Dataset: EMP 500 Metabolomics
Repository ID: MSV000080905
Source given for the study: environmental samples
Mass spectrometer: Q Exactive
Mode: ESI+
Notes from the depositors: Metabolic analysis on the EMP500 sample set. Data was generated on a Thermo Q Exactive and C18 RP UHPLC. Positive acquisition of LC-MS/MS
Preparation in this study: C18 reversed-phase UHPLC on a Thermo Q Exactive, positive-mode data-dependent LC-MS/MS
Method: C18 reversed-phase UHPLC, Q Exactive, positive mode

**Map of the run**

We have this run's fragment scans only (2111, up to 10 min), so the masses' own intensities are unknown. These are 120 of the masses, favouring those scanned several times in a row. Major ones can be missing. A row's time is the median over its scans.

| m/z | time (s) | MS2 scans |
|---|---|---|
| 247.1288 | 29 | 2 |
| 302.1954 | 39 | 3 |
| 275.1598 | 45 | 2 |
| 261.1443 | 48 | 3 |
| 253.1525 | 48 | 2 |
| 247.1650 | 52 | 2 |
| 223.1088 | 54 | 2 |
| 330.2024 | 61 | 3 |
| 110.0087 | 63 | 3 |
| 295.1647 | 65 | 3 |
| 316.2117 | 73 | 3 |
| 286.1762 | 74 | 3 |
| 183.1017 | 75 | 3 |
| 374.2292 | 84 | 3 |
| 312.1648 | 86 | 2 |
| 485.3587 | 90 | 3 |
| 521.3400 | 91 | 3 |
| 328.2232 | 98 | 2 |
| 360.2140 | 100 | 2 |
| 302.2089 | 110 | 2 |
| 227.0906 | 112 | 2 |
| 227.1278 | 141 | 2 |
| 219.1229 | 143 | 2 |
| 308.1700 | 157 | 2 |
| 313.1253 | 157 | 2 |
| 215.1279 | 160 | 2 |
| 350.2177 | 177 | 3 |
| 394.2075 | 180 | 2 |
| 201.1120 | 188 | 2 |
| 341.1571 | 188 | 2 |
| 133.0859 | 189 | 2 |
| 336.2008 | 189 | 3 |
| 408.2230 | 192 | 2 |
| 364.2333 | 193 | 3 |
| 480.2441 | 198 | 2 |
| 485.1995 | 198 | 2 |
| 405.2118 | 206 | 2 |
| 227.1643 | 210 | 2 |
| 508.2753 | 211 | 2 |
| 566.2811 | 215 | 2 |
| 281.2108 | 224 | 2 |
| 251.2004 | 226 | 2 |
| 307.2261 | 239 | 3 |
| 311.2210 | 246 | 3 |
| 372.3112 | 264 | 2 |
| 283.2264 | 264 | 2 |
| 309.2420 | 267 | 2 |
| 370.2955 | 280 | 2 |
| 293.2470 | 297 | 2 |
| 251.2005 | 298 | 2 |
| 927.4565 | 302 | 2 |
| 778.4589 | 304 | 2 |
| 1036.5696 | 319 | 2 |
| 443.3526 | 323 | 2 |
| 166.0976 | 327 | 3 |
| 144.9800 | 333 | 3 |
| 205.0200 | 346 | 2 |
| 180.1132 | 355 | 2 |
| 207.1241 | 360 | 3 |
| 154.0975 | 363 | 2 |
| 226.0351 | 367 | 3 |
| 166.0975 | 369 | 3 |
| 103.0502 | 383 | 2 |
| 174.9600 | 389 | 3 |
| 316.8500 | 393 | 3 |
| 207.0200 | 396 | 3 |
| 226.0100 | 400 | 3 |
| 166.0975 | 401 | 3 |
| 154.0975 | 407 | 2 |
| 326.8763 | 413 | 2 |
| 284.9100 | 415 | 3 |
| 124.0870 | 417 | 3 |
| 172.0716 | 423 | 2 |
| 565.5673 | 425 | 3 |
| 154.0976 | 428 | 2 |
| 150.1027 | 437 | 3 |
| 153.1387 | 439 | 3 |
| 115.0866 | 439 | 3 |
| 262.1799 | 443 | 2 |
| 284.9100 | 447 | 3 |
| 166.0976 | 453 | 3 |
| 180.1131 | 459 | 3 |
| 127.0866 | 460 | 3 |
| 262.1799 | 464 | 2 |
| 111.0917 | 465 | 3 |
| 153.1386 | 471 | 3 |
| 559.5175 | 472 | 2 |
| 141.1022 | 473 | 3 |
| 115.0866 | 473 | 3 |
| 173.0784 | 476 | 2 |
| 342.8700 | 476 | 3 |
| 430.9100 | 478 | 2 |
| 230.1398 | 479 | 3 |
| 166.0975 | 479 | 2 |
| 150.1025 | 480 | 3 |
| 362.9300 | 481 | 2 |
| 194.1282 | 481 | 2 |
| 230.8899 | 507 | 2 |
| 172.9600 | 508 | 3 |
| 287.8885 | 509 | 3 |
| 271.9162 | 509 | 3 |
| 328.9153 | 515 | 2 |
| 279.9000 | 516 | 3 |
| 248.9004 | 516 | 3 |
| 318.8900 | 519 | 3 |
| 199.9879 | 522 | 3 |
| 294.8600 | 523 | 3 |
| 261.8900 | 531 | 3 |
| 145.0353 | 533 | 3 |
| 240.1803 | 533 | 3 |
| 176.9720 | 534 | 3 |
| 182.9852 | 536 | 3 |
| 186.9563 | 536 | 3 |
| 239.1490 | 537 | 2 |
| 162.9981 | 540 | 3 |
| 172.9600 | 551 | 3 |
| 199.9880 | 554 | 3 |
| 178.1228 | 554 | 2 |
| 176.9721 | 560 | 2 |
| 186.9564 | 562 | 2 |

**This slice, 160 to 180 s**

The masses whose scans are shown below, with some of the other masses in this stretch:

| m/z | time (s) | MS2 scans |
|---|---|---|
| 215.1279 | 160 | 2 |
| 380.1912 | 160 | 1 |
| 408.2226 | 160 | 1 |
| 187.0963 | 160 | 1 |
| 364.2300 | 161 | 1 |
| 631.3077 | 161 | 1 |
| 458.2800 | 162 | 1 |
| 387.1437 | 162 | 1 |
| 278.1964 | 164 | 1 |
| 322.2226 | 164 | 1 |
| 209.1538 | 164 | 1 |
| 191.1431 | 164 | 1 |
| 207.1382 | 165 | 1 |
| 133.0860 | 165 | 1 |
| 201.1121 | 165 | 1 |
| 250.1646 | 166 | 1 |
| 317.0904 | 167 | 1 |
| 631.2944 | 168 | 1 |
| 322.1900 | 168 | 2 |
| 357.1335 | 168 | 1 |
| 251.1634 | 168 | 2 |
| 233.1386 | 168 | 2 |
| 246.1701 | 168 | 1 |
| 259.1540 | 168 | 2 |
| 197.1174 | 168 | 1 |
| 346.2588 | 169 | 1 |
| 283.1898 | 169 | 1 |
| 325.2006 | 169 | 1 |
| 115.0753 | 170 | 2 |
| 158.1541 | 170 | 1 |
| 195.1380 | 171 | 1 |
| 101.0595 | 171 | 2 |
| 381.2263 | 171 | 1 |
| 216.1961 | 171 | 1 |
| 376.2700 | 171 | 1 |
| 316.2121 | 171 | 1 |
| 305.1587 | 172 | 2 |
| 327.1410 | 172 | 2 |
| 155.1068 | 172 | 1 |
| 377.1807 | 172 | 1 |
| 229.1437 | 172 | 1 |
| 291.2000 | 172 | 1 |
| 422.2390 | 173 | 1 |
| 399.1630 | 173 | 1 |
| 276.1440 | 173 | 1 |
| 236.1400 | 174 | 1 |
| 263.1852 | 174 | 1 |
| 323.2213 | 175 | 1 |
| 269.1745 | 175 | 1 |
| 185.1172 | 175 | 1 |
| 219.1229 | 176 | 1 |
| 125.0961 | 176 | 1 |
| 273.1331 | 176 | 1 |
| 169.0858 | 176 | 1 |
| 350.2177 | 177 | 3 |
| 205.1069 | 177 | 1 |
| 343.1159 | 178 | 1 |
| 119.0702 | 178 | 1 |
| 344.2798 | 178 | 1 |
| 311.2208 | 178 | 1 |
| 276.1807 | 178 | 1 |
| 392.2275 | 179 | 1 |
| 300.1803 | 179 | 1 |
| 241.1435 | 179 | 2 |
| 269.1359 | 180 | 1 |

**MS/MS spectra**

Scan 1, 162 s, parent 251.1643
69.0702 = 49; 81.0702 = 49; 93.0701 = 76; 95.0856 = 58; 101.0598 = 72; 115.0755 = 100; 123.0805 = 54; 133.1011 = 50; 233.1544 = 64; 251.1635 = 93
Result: Ion C15H23O3+, likely [M+H]+ of C15H22O3; structure open.
Fragment ions: 69.0702 C5H9+ (loss of C10H14O3); 81.0702 C6H9+ (loss of C9H14O3); 93.0701 C7H9+ (loss of C8H14O3); 95.0856 C7H11+ (loss of C8H12O3); 101.0598 C5H9O2+ (loss of C10H14O); 115.0755 C6H11O2+ (loss of C9H12O); 123.0805 C8H11O+ (loss of C7H12O2); 133.1011 C10H13+ (loss of C5H10O3); 233.1544 C15H21O2+ (loss of H2O); 251.1635 precursor

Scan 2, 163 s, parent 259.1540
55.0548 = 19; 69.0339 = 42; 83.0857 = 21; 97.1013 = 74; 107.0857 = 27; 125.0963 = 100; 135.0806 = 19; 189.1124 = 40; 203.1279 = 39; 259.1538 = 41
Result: The ion is C13H23O5+.
Fragment ions: 55.0548 C4H7+; 69.0339 C4H5O+ (loss of C9H18O4); 83.0857 C6H11+ (loss of C7H12O5); 97.1013 C7H13+ (loss of C6H10O5); 107.0857 C8H11+ (loss of C5H12O5); 125.0963 C8H13O+ (loss of C5H10O4); 135.0806 C9H11O+; 189.1124 C9H17O4+ (loss of C4H6O); 203.1279 C10H19O4+ (loss of C3H4O); 259.1538 precursor

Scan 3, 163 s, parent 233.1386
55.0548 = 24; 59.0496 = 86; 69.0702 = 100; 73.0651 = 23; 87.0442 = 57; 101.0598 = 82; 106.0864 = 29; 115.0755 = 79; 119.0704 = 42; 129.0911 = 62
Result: Ion C11H21O5+, likely [M+H]+ of C11H20O5; structure open.
Structure candidates for C11H20O5 [M+H]+, most likely first: 3-(3-hydroxypentanoyloxy)hexanoic acid, CCCC(CC(=O)O)OC(=O)CC(O)CC (43%); 3-(3-hydroxyhexanoyloxy)pentanoic acid, CCCC(O)CC(=O)OC(CC)CC(=O)O (11%); not listed (46%)
Fragment ions: 55.0548 C4H7+ (loss of C7H14O5); 59.0496 C3H7O+ (loss of C8H14O4); 69.0702 C5H9+ (loss of C6H12O5); 73.0651 C4H9O+ (loss of C7H12O4); 87.0442 C4H7O2+ (loss of C7H14O3); 101.0598 C5H9O2+ (loss of C6H12O3); 115.0755 C6H11O2+ (loss of C5H10O3); 119.0704 C5H11O3+ (loss of C6H10O2); 129.0911 C7H13O2+ (loss of C4H8O3)

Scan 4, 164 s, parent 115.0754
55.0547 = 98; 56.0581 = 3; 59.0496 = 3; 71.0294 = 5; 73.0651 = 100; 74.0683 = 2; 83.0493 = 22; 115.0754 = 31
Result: The ion is C6H11O2+.
Fragment ions: 55.0547 C4H7+ (loss of C2H4O2); 73.0651 C4H9O+ (loss of C2H2O); 83.0493 C5H7O+ (loss of CH4O); 115.0754 precursor

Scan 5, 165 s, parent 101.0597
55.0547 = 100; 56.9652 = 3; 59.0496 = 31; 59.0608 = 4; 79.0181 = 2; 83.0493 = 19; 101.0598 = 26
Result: The ion is C5H9O2+. Class: Lactones.
Fragment ions: 55.0547 C4H7+ (loss of CH2O2); 59.0496 C3H7O+ (loss of C2H2O); 83.0493 C5H7O+ (loss of H2O); 101.0598 precursor

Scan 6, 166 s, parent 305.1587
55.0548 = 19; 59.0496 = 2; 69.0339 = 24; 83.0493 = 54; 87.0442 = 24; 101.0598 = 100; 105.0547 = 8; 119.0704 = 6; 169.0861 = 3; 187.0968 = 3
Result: Ion C14H25O7+, likely [M+H]+ of C14H24O7; structure open.
Fragment ions: 55.0548 C4H7+; 69.0339 C4H5O+; 83.0493 C5H7O+; 87.0442 C4H7O2+; 101.0598 C5H9O2+; 105.0547 C4H9O3+; 119.0704 C5H11O3+ (loss of C9H14O4)

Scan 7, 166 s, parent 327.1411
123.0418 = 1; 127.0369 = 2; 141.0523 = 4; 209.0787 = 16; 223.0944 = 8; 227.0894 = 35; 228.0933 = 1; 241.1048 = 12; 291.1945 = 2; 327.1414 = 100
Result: Appears at about the same time as scan 6, and the two masses fit one molecule, C14H24O7, as [M+H]+ there and [M+Na]+ here. So this ion is probably C14H24NaO7+.
Fragment ions: 127.0369 C4H8NaO3+; 141.0523 C5H10NaO3+ (loss of C9H14O4); 209.0787 C9H14NaO4+ (loss of C5H10O3); 223.0944 C10H16NaO4+ (loss of C4H8O3); 227.0894 C9H16NaO5+ (loss of C5H8O2); 241.1048 C10H18NaO5+ (loss of C4H6O2); 327.1414 precursor

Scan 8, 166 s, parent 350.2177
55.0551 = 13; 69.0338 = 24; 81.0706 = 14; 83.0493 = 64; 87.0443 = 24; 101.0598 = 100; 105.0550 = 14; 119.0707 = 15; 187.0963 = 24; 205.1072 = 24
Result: Ion C16H32NO7+, likely [M+NH4]+ of C16H28O7; structure open. A better scan would help confirm this.
Fragment ions: 55.0551 C4H7+; 69.0338 C4H5O+; 81.0706 C6H9+; 83.0493 C5H7O+; 87.0443 C4H7O2+; 101.0598 C5H9O2+; 105.0550 C4H9O3+; 119.0707 C5H11O3+; 187.0963 C9H15O4+ (loss of C7H17NO3); 205.1072 C9H17O5+ (loss of C7H15NO2)

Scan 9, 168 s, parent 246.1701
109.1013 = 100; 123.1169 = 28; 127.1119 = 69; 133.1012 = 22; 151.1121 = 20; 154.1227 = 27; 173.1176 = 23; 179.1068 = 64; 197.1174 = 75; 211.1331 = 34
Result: The ion is C12H24NO4+. Class: Keto acids and derivatives.
Fragment ions: 109.1013 C8H13+ (loss of C4H11NO4); 123.1169 C9H15+ (loss of C3H9NO4); 127.1119 C8H15O+ (loss of C4H9NO3); 133.1012 C10H13+; 151.1121 C10H15O+; 154.1227 C9H16NO+ (loss of C3H8O3); 173.1176 C9H17O3+ (loss of C3H7NO); 179.1068 C11H15O2+; 197.1174 C11H17O3+; 211.1331 C12H19O3+ (loss of H2O + NH3)

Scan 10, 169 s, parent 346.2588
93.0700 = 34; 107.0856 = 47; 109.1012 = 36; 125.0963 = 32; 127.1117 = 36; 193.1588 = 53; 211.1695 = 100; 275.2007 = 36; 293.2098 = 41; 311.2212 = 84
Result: Ion C18H36NO5+, likely [M+NH4]+ of C18H32O5; structure open.
Fragment ions: 93.0700 C7H9+; 107.0856 C8H11+; 109.1012 C8H13+; 125.0963 C8H13O+; 127.1117 C8H15O+; 211.1695 C13H23O2+ (loss of C5H13NO3); 275.2007 C18H27O2+; 293.2098 C18H29O3+ (loss of 2 H2O + NH3); 311.2212 C18H31O4+ (loss of H2O + NH3)

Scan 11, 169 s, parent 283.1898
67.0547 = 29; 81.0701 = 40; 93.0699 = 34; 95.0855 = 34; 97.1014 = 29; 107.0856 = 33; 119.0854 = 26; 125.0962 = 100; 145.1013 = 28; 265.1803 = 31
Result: The ion is C16H27O4+.
Fragment ions: 67.0547 C5H7+; 81.0701 C6H9+; 93.0699 C7H9+ (loss of C9H18O4); 95.0855 C7H11+ (loss of C9H16O4); 97.1014 C7H13+ (loss of C9H14O4); 107.0856 C8H11+ (loss of C8H16O4); 119.0854 C9H11+ (loss of C7H16O4); 125.0962 C8H13O+ (loss of C8H14O3); 145.1013 C11H13+; 265.1803 C16H25O3+ (loss of H2O)

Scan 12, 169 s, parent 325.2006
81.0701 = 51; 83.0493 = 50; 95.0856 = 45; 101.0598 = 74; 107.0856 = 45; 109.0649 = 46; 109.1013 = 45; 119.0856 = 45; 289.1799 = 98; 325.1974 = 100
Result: Precursor loses 2 H2O to 289.1799. Low-mass fragments fit 119.0856 C9H11+, 109.1013 C8H13+, 107.0856 C8H11+, 95.0856 C7H11+, 81.0701 C6H9+. Formula: undetermined. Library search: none.

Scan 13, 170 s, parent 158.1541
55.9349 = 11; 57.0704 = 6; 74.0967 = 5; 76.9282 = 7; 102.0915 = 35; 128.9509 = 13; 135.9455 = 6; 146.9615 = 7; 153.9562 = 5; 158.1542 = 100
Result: Ion C9H20NO+, likely [M+H]+ of C9H19NO; structure open.

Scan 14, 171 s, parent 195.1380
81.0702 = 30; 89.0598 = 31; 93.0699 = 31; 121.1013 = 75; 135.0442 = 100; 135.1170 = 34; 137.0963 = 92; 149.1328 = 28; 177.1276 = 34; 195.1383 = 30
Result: The ion is C12H19O2+.
Fragment ions: 81.0702 C6H9+ (loss of C6H10O2); 93.0699 C7H9+ (loss of C5H10O2); 121.1013 C9H13+ (loss of C3H6O2); 135.1170 C10H15+ (loss of C2H4O2); 137.0963 C9H13O+ (loss of C3H6O); 149.1328 C11H17+ (loss of CH2O2); 177.1276 C12H17O+ (loss of H2O); 195.1383 precursor

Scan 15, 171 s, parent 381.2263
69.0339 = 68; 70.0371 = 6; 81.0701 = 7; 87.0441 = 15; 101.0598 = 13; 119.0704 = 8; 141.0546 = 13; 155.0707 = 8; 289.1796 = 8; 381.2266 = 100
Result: Best ion formula, uncertain: C21H33O6+. A better scan would help confirm this.
Fragment ions: 69.0339 C4H5O+; 81.0701 C6H9+; 87.0441 C4H7O2+; 101.0598 C5H9O2+; 119.0704 C5H11O3+; 141.0546 C7H9O3+; 155.0707 C8H11O3+; 289.1796 C18H25O3+ (loss of C3H8O3); 381.2266 precursor

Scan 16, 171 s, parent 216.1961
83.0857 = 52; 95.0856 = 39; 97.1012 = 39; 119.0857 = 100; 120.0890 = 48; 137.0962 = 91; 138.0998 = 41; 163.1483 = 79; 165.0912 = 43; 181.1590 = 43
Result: The ion is C12H26NO2+. A better scan would help confirm this.
Fragment ions: 83.0857 C6H11+ (loss of C6H15NO2); 95.0856 C7H11+; 97.1012 C7H13+ (loss of C5H13NO2); 163.1483 C12H19+ (loss of 2 H2O + NH3); 181.1590 C12H21O+ (loss of H2O + NH3)

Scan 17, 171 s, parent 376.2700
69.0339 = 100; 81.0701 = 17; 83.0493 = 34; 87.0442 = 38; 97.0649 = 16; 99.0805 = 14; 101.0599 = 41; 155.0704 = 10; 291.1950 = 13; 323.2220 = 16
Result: Ion C19H38NO6+, likely [M+NH4]+ of C19H34O6; structure open.
Fragment ions: 69.0339 C4H5O+; 81.0701 C6H9+; 83.0493 C5H7O+; 87.0442 C4H7O2+; 97.0649 C6H9O+; 99.0805 C6H11O+; 101.0599 C5H9O2+; 155.0704 C8H11O3+; 291.1950 C18H27O3+; 323.2220 C19H31O4+ (loss of 2 H2O + NH3)

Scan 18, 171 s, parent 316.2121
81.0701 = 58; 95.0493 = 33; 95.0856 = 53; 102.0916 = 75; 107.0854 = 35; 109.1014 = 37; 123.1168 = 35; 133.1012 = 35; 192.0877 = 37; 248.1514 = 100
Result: Best ion formula, uncertain: C16H30NO5+.
Structure candidates for C16H26O5 [M+NH4]+, most likely first: Artemether, COC1OC2OC3(C)CCC4C(C)CCC(C1C)C24OO3 (25%); not listed (75%)
Fragment ions: 81.0701 C6H9+; 95.0493 C6H7O+; 95.0856 C7H11+; 102.0916 C5H12NO+; 107.0854 C8H11+; 109.1014 C8H13+; 123.1168 C9H15+ (loss of C7H15NO5); 133.1012 C10H13+; 192.0877 C7H14NO5+ (loss of C9H16)

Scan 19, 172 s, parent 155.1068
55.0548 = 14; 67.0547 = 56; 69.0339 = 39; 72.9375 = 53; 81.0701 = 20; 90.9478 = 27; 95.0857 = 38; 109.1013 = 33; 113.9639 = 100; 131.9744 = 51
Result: Ion C9H15O2+, likely [M+H]+ of C9H14O2; structure open. Some main peaks are unassigned, so the spectrum may be mixed.

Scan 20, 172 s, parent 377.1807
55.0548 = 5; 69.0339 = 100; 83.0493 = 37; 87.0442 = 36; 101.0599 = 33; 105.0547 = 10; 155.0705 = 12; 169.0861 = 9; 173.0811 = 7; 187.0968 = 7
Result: Ion C17H29O9+, likely [M+H]+ of C17H28O9; structure open. Class: Carboxylic acids and derivatives.
Structure candidates for C17H28O9 [M+H]+, most likely first: COC(=O)CC(C)OC(=O)CC(C)OC(=O)CC(C)OC(=O)CC(C)O (in silico) (15%); COC(C)CC(=O)OC(C)CC(=O)OC(C)CC(=O)OC(C)CC(=O)O (in silico) (3%); not listed (82%)
Fragment ions: 55.0548 C4H7+; 69.0339 C4H5O+; 83.0493 C5H7O+; 87.0442 C4H7O2+; 101.0599 C5H9O2+; 105.0547 C4H9O3+; 155.0705 C8H11O3+; 169.0861 C9H13O3+; 173.0811 C8H13O4+; 187.0968 C9H15O4+ (loss of C8H14O5)

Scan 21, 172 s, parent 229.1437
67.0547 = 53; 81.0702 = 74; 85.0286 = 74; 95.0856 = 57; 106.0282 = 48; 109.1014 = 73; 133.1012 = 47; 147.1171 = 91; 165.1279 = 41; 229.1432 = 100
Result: A weak lead: FA 12:2;O2, C12H20O4, [M+H]+.
Fragment ions: 67.0547 C5H7+ (loss of C7H14O4); 81.0702 C6H9+ (loss of C6H12O4); 85.0286 C4H5O2+ (loss of C8H16O2); 95.0856 C7H11+ (loss of C5H10O4); 109.1014 C8H13+ (loss of C4H8O4); 133.1012 C10H13+; 147.1171 C11H15+; 165.1279 C11H17O+ (loss of CH2O2 + H2O); 229.1432 precursor

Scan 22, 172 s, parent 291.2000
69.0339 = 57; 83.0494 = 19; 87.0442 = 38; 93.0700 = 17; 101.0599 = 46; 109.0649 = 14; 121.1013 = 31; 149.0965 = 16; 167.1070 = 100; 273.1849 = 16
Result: Low-mass fragments fit 87.0442 C4H7O2+, 69.0339 C4H5O+. Formula: undetermined. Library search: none.

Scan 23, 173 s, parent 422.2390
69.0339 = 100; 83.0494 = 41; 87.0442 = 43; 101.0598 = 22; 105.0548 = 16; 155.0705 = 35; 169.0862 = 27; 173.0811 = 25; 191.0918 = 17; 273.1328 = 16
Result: Ion C19H36NO9+, likely [M+NH4]+ of C19H32O9; structure open. Class: Carboxylic acids and derivatives.
Fragment ions: 69.0339 C4H5O+; 83.0494 C5H7O+; 87.0442 C4H7O2+; 101.0598 C5H9O2+; 105.0548 C4H9O3+; 155.0705 C8H11O3+; 169.0862 C9H13O3+; 173.0811 C8H13O4+; 191.0918 C8H15O5+; 273.1328 C13H21O6+ (loss of C6H15NO3)

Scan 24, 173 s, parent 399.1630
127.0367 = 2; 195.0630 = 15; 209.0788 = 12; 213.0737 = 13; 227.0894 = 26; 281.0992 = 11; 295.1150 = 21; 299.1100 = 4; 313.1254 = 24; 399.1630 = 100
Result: Elutes with scan 20, and together they fit one molecule, C17H28O9, as [M+H]+ there and [M+Na]+ here. So this ion is probably C17H28NaO9+.
Structure candidates for C17H28O9 [M+Na]+, most likely first: COC(=O)CC(C)OC(=O)CC(C)OC(=O)CC(C)OC(=O)CC(C)O (in silico) (20%); not listed (80%)
Fragment ions: 127.0367 C4H8NaO3+; 195.0630 C8H12NaO4+; 209.0788 C9H14NaO4+ (loss of C8H14O5); 213.0737 C8H14NaO5+ (loss of C9H14O4); 227.0894 C9H16NaO5+ (loss of C8H12O4); 281.0992 C12H18NaO6+ (loss of C5H10O3); 295.1150 C13H20NaO6+ (loss of C4H8O3); 299.1100 C12H20NaO7+ (loss of C5H8O2); 313.1254 C13H22NaO7+ (loss of C4H6O2); 399.1630 precursor

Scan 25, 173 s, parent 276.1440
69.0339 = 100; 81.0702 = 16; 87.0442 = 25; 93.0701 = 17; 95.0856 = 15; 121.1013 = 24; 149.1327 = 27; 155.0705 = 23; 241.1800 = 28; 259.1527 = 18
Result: Ion C12H22NO6+, likely [M+NH4]+ of C12H18O6; structure open.
Fragment ions: 69.0339 C4H5O+; 81.0702 C6H9+ (loss of C6H13NO6); 87.0442 C4H7O2+ (loss of C8H15NO4); 93.0701 C7H9+ (loss of C5H13NO6); 95.0856 C7H11+ (loss of C5H11NO6); 121.1013 C9H13+ (loss of C3H9NO6); 149.1327 C11H17+ (loss of CH5NO6); 155.0705 C8H11O3+ (loss of C4H11NO3)

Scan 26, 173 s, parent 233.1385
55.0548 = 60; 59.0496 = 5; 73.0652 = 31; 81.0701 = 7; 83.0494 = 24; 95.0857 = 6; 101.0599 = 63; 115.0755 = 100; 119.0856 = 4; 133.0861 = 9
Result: Ion C11H21O5+, likely [M+H]+ of C11H20O5; structure open.
Fragment ions: 55.0548 C4H7+ (loss of C7H14O5); 59.0496 C3H7O+ (loss of C8H14O4); 73.0652 C4H9O+ (loss of C7H12O4); 81.0701 C6H9+ (loss of C5H12O5); 83.0494 C5H7O+ (loss of C6H14O4); 95.0857 C7H11+ (loss of C4H10O5); 101.0599 C5H9O2+ (loss of C6H12O3); 115.0755 C6H11O2+ (loss of C5H10O3); 133.0861 C6H13O3+ (loss of C5H8O2)

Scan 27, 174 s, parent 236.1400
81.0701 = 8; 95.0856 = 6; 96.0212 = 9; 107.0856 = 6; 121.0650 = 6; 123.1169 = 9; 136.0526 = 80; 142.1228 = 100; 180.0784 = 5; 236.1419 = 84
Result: Best ion formula, uncertain: C11H23ClNO2+. A better scan would help confirm this.
Structure candidates for C11H22ClNO2 [M+H]+, most likely first: CC1(C)CC(O)CC(C)(C)N1OCCCl (in silico) (10%); not listed (90%)
Fragment ions: 81.0701 C6H9+; 95.0856 C7H11+; 96.0212 C2H7ClNO+ (loss of C9H16O); 107.0856 C8H11+; 123.1169 C9H15+; 136.0526 C5H11ClNO+ (loss of C6H12O); 142.1228 C8H16NO+ (loss of C3H7ClO); 180.0784 C7H15ClNO2+ (loss of C4H8); 236.1419 precursor

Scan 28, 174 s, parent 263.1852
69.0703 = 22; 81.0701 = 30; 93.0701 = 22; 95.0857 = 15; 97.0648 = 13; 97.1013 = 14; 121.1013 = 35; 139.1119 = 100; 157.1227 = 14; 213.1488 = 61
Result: Ion C13H27O5+, likely [M+H]+ of C13H26O5; structure open.
Fragment ions: 69.0703 C5H9+ (loss of C8H18O5); 81.0701 C6H9+; 93.0701 C7H9+; 95.0857 C7H11+; 97.0648 C6H9O+; 97.1013 C7H13+ (loss of C6H14O5); 121.1013 C9H13+; 139.1119 C9H15O+; 157.1227 C9H17O2+ (loss of C4H10O3); 213.1488 C12H21O3+

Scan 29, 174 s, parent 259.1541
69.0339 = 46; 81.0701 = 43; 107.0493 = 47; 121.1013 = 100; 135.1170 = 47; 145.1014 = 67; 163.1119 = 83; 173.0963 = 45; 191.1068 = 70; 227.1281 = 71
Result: Level 4: C13H23O5+.
Fragment ions: 69.0339 C4H5O+ (loss of C9H18O4); 81.0701 C6H9+ (loss of C7H14O5); 107.0493 C7H7O+; 121.1013 C9H13+ (loss of C4H10O5); 135.1170 C10H15+ (loss of C3H8O5); 145.1014 C11H13+; 163.1119 C11H15O+; 173.0963 C12H13O+; 191.1068 C12H15O2+; 227.1281 C12H19O4+ (loss of CH4O)

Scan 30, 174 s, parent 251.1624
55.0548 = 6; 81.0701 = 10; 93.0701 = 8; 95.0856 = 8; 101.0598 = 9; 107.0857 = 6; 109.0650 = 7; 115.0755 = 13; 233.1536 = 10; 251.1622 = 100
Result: Low-mass fragments fit 107.0857 C8H11+, 95.0856 C7H11+, 93.0701 C7H9+, 81.0701 C6H9+, 55.0548 C4H7+. Formula: undetermined. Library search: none.

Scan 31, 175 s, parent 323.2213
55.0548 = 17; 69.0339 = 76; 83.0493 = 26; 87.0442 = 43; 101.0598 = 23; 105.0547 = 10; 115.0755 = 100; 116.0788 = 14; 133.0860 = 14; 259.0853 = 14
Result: Best ion formula, uncertain: C19H31O4+.
Fragment ions: 55.0548 C4H7+; 69.0339 C4H5O+; 83.0493 C5H7O+; 87.0442 C4H7O2+; 101.0598 C5H9O2+; 105.0547 C4H9O3+; 115.0755 C6H11O2+

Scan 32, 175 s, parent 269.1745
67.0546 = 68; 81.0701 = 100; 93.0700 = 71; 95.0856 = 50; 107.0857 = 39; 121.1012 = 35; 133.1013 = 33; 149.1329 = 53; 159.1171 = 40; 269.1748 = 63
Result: The ion is C15H25O4+.
Fragment ions: 67.0546 C5H7+; 81.0701 C6H9+ (loss of C9H16O4); 93.0700 C7H9+ (loss of C8H16O4); 95.0856 C7H11+ (loss of C8H14O4); 107.0857 C8H11+ (loss of C7H14O4); 121.1012 C9H13+ (loss of C6H12O4); 133.1013 C10H13+ (loss of C5H12O4); 149.1329 C11H17+ (loss of C4H8O4); 159.1171 C12H15+; 269.1748 precursor

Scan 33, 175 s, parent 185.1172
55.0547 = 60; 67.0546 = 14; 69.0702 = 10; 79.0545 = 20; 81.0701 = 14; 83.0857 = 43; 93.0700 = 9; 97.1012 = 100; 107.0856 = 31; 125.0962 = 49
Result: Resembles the [M+H-H2O]+ spectrum of Azelaic acid (O=C(O)CCCCCCCC(=O)O, m/z 171.1016); the precursor differs by +CH2. That gives C10H17O3+. Reads as one more CH2 (methylated form or homolog). The link is tentative.
Fragment ions: 55.0547 C4H7+ (loss of C6H10O3); 67.0546 C5H7+ (loss of C5H10O3); 69.0702 C5H9+ (loss of C5H8O3); 79.0545 C6H7+ (loss of C4H10O3); 81.0701 C6H9+ (loss of C4H8O3); 83.0857 C6H11+ (loss of C4H6O3); 93.0700 C7H9+ (loss of C3H8O3); 97.1012 C7H13+ (loss of C3H4O3); 107.0856 C8H11+ (loss of C2H6O3); 125.0962 C8H13O+ (loss of C2H4O2)

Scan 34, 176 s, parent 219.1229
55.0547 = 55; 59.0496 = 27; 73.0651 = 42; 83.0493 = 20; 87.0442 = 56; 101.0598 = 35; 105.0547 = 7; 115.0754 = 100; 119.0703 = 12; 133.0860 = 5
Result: Ion C10H19O5+, likely [M+H]+ of C10H18O5; structure open.
Structure candidates for C10H18O5 [M+H]+, most likely first: 3-(3-hydroxypentanoyloxy)pentanoic acid, CCC(O)CC(=O)OC(CC)CC(=O)O (4%); methyl 3-(3-hydroxybutanoyloxy)pentanoate, CCC(CC(=O)OC)OC(=O)CC(C)O (4%); 3-(3-hydroxyhexanoyloxy)butanoic acid, CCCC(O)CC(=O)OC(C)CC(=O)O (4%); not listed (88%)
Fragment ions: 55.0547 C4H7+ (loss of C6H12O5); 59.0496 C3H7O+ (loss of C7H12O4); 73.0651 C4H9O+ (loss of C6H10O4); 83.0493 C5H7O+ (loss of C5H12O4); 87.0442 C4H7O2+ (loss of C6H12O3); 101.0598 C5H9O2+ (loss of C5H10O3); 105.0547 C4H9O3+ (loss of C6H10O2); 115.0754 C6H11O2+ (loss of C4H8O3); 119.0703 C5H11O3+ (loss of C5H8O2); 133.0860 C6H13O3+ (loss of C4H6O2)

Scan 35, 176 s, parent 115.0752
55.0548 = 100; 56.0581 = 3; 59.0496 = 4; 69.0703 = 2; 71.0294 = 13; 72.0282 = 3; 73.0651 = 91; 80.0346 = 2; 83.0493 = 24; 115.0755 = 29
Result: The ion is C6H11O2+.
Fragment ions: 55.0548 C4H7+ (loss of C2H4O2); 73.0651 C4H9O+ (loss of C2H2O); 83.0493 C5H7O+ (loss of CH4O); 115.0755 precursor

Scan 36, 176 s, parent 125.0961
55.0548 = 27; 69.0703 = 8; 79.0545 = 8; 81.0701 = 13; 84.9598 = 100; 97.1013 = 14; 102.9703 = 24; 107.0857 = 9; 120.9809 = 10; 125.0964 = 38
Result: Best ion formula, uncertain: C8H13O+. May be an in-source fragment. Some main peaks are unassigned, so the spectrum may be mixed.

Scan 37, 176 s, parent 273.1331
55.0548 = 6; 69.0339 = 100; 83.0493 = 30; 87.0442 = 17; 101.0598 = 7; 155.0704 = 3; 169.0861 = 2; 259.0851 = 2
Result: Ion C13H21O6+, likely [M+H]+ of C13H20O6; structure open.
Structure candidates for C13H20O6 [M+H]+, most likely first: CC1CCC(=O)OC(C)CC(=O)OC(C)CC(=O)O1 (in silico) (15%); CC1CC(=O)OC(CCCC2OC(=O)CC(C)O2)O1 (11%); CCC1CC(=O)OC(C)CC(=O)OC(C)CC(=O)O1 (5%); C=C(C)C(=O)OCC(CO)(CO)COC(=O)C(=C)C (4%); not listed (65%)
Fragment ions: 55.0548 C4H7+; 69.0339 C4H5O+; 83.0493 C5H7O+ (loss of C8H14O5); 87.0442 C4H7O2+ (loss of C9H14O4); 101.0598 C5H9O2+ (loss of C8H12O4)

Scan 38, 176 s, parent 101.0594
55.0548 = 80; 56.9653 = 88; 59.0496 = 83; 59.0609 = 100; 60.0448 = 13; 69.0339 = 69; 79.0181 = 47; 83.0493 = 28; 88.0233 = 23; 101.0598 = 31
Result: Ion C5H9O2+, likely [M+H]+ of C5H8O2; structure open.

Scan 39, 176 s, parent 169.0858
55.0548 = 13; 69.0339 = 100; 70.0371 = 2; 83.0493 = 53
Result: The ion is C9H13O3+.
Fragment ions: 55.0548 C4H7+ (loss of C5H6O3); 69.0339 C4H5O+ (loss of C5H8O2); 83.0493 C5H7O+ (loss of C4H6O2)

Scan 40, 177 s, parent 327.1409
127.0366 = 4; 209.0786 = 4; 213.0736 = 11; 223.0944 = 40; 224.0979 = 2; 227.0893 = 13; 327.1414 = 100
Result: Elutes with scan 6, and the two masses fit one molecule, C14H24O7, as [M+H]+ there and [M+Na]+ here. That would make the ion C14H24NaO7+.
Structure candidates for C14H24O7 [M+Na]+, most likely first: CCOC(=O)CC(C)OC(=O)CC(C)OC(=O)CC(C)O (23%); 6-[4-(4-hydroxybutanoyloxy)butanoyloxy]hexanoic acid, O=C(O)CCCCCOC(=O)CCCOC(=O)CCCO (3%); not listed (74%)
Fragment ions: 127.0366 C4H8NaO3+; 209.0786 C9H14NaO4+ (loss of C5H10O3); 213.0736 C8H14NaO5+ (loss of C6H10O2); 223.0944 C10H16NaO4+ (loss of C4H8O3); 227.0893 C9H16NaO5+ (loss of C5H8O2); 327.1414 precursor

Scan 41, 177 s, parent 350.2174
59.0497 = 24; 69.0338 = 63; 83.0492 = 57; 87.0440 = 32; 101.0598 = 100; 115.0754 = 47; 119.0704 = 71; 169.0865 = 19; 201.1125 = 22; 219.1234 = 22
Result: Ion C16H32NO7+, likely [M+NH4]+ of C16H28O7; structure open.
Fragment ions: 59.0497 C3H7O+; 69.0338 C4H5O+; 83.0492 C5H7O+; 87.0440 C4H7O2+; 101.0598 C5H9O2+; 115.0754 C6H11O2+; 119.0704 C5H11O3+; 169.0865 C9H13O3+; 201.1125 C10H17O4+ (loss of C6H15NO3); 219.1234 C10H19O5+ (loss of C6H13NO2)

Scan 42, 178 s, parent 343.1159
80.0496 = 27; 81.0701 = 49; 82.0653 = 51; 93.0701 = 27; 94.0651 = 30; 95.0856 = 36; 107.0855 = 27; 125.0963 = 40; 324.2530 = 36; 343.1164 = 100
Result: Best ion formula, uncertain: C17H20NaO6+. A better scan would help confirm this.
Fragment ions: 81.0701 C6H9+; 93.0701 C7H9+; 95.0856 C7H11+; 107.0855 C8H11+; 125.0963 C8H13O+; 343.1164 precursor

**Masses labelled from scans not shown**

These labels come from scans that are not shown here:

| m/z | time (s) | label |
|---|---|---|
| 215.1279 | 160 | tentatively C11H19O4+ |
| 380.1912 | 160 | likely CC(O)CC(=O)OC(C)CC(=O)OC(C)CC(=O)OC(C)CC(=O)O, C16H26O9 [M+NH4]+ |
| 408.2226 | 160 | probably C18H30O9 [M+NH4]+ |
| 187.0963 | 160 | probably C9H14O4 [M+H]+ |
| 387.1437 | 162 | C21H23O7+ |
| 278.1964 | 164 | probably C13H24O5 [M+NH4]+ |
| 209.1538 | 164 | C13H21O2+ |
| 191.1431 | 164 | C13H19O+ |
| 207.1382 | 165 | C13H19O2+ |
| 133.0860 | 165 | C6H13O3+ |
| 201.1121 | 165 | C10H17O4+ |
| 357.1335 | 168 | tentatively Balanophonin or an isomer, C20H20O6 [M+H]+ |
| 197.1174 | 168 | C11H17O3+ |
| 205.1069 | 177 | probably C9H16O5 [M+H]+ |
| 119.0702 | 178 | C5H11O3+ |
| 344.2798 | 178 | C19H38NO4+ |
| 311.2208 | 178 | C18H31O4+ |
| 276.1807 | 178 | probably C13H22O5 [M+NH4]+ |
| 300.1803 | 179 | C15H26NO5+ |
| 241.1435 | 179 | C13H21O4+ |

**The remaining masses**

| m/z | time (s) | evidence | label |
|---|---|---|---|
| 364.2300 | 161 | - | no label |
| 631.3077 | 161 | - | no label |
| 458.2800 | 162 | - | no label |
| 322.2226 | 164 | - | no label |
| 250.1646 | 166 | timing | probably [M+NH4]+ of the molecule that gives 233.1386 (C11H20O5) |
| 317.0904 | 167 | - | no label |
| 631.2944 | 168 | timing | probably [2M+Na]+ of the molecule that gives 305.1587 (C14H24O7) |
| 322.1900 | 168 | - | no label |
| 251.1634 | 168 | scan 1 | probably C15H22O3 [M+H]+ |
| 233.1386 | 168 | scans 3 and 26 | probably C11H20O5 [M+H]+ |
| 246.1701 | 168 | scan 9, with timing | probably [M+NH4]+ of the molecule that gives 229.1437 (tentatively FA 12:2;O2) |
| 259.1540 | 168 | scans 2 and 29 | C13H23O5+ |
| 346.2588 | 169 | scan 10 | probably C18H32O5 [M+NH4]+ |
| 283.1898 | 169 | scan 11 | C16H27O4+ |
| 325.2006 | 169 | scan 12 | no label |
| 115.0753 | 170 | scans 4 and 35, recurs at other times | C6H11O2+ (perhaps background, or a peak's tail) |
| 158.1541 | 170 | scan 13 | probably C9H19NO [M+H]+ |
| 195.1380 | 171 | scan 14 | C12H19O2+ |
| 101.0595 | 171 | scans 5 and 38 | probably C5H8O2 [M+H]+ |
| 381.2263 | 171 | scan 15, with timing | tentatively C21H33O6+, though it may just be [M+Na]+ of the molecule that gives 376.2700 (C19H34O6) |
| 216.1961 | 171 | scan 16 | probably C12H26NO2+ |
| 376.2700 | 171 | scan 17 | probably C19H34O6 [M+NH4]+ |
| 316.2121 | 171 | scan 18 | tentatively C16H30NO5+ |
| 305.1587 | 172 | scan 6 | probably C14H24O7 [M+H]+ |
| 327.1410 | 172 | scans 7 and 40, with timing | probably [M+Na]+ of the molecule that gives 305.1587 (C14H24O7) |
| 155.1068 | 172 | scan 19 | probably C9H14O2 [M+H]+ (the spectrum may be mixed) |
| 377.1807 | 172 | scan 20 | probably C17H28O9 [M+H]+ |
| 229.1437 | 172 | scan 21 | tentatively FA 12:2;O2, C12H20O4 [M+H]+ |
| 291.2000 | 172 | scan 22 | no label |
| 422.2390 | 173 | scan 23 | probably C19H32O9 [M+NH4]+ |
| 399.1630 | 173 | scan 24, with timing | probably [M+Na]+ of the molecule that gives 377.1807 (C17H28O9) |
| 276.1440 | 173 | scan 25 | probably C12H18O6 [M+NH4]+ |
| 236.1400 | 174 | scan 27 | tentatively C11H23ClNO2+ |
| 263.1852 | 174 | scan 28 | probably C13H26O5 [M+H]+ |
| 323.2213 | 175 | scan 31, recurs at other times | tentatively C19H31O4+ (perhaps background, or a peak's tail) |
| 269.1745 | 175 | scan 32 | C15H25O4+ |
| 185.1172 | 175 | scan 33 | C10H17O3+ |
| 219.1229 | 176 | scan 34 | probably C10H18O5 [M+H]+ |
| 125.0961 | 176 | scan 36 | tentatively C8H13O+ (the spectrum may be mixed) |
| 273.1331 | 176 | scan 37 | probably C13H20O6 [M+H]+ |
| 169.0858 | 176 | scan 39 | C9H13O3+ |
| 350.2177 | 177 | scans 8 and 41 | probably C16H28O7 [M+NH4]+ |
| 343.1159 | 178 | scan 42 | tentatively C17H20NaO6+ |
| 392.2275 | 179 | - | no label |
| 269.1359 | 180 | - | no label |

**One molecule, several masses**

- At 168 s, 2 masses probably come from one molecule, C11H20O5: 233.1386 [M+H]+ and 250.1646 [M+NH4]+.
- At 172 s, 3 masses probably come from one molecule, C14H24O7: 305.1587 [M+H]+, 327.1410 [M+Na]+ and 631.2944 [2M+Na]+.
- At 172 s, 2 masses probably come from one molecule, C17H28O9: 377.1807 [M+H]+ and 399.1630 [M+Na]+.
- At 172 s, 2 masses probably come from one molecule, tentatively FA 12:2;O2 (C12H20O4): 229.1437 [M+H]+ and 246.1701 [M+NH4]+.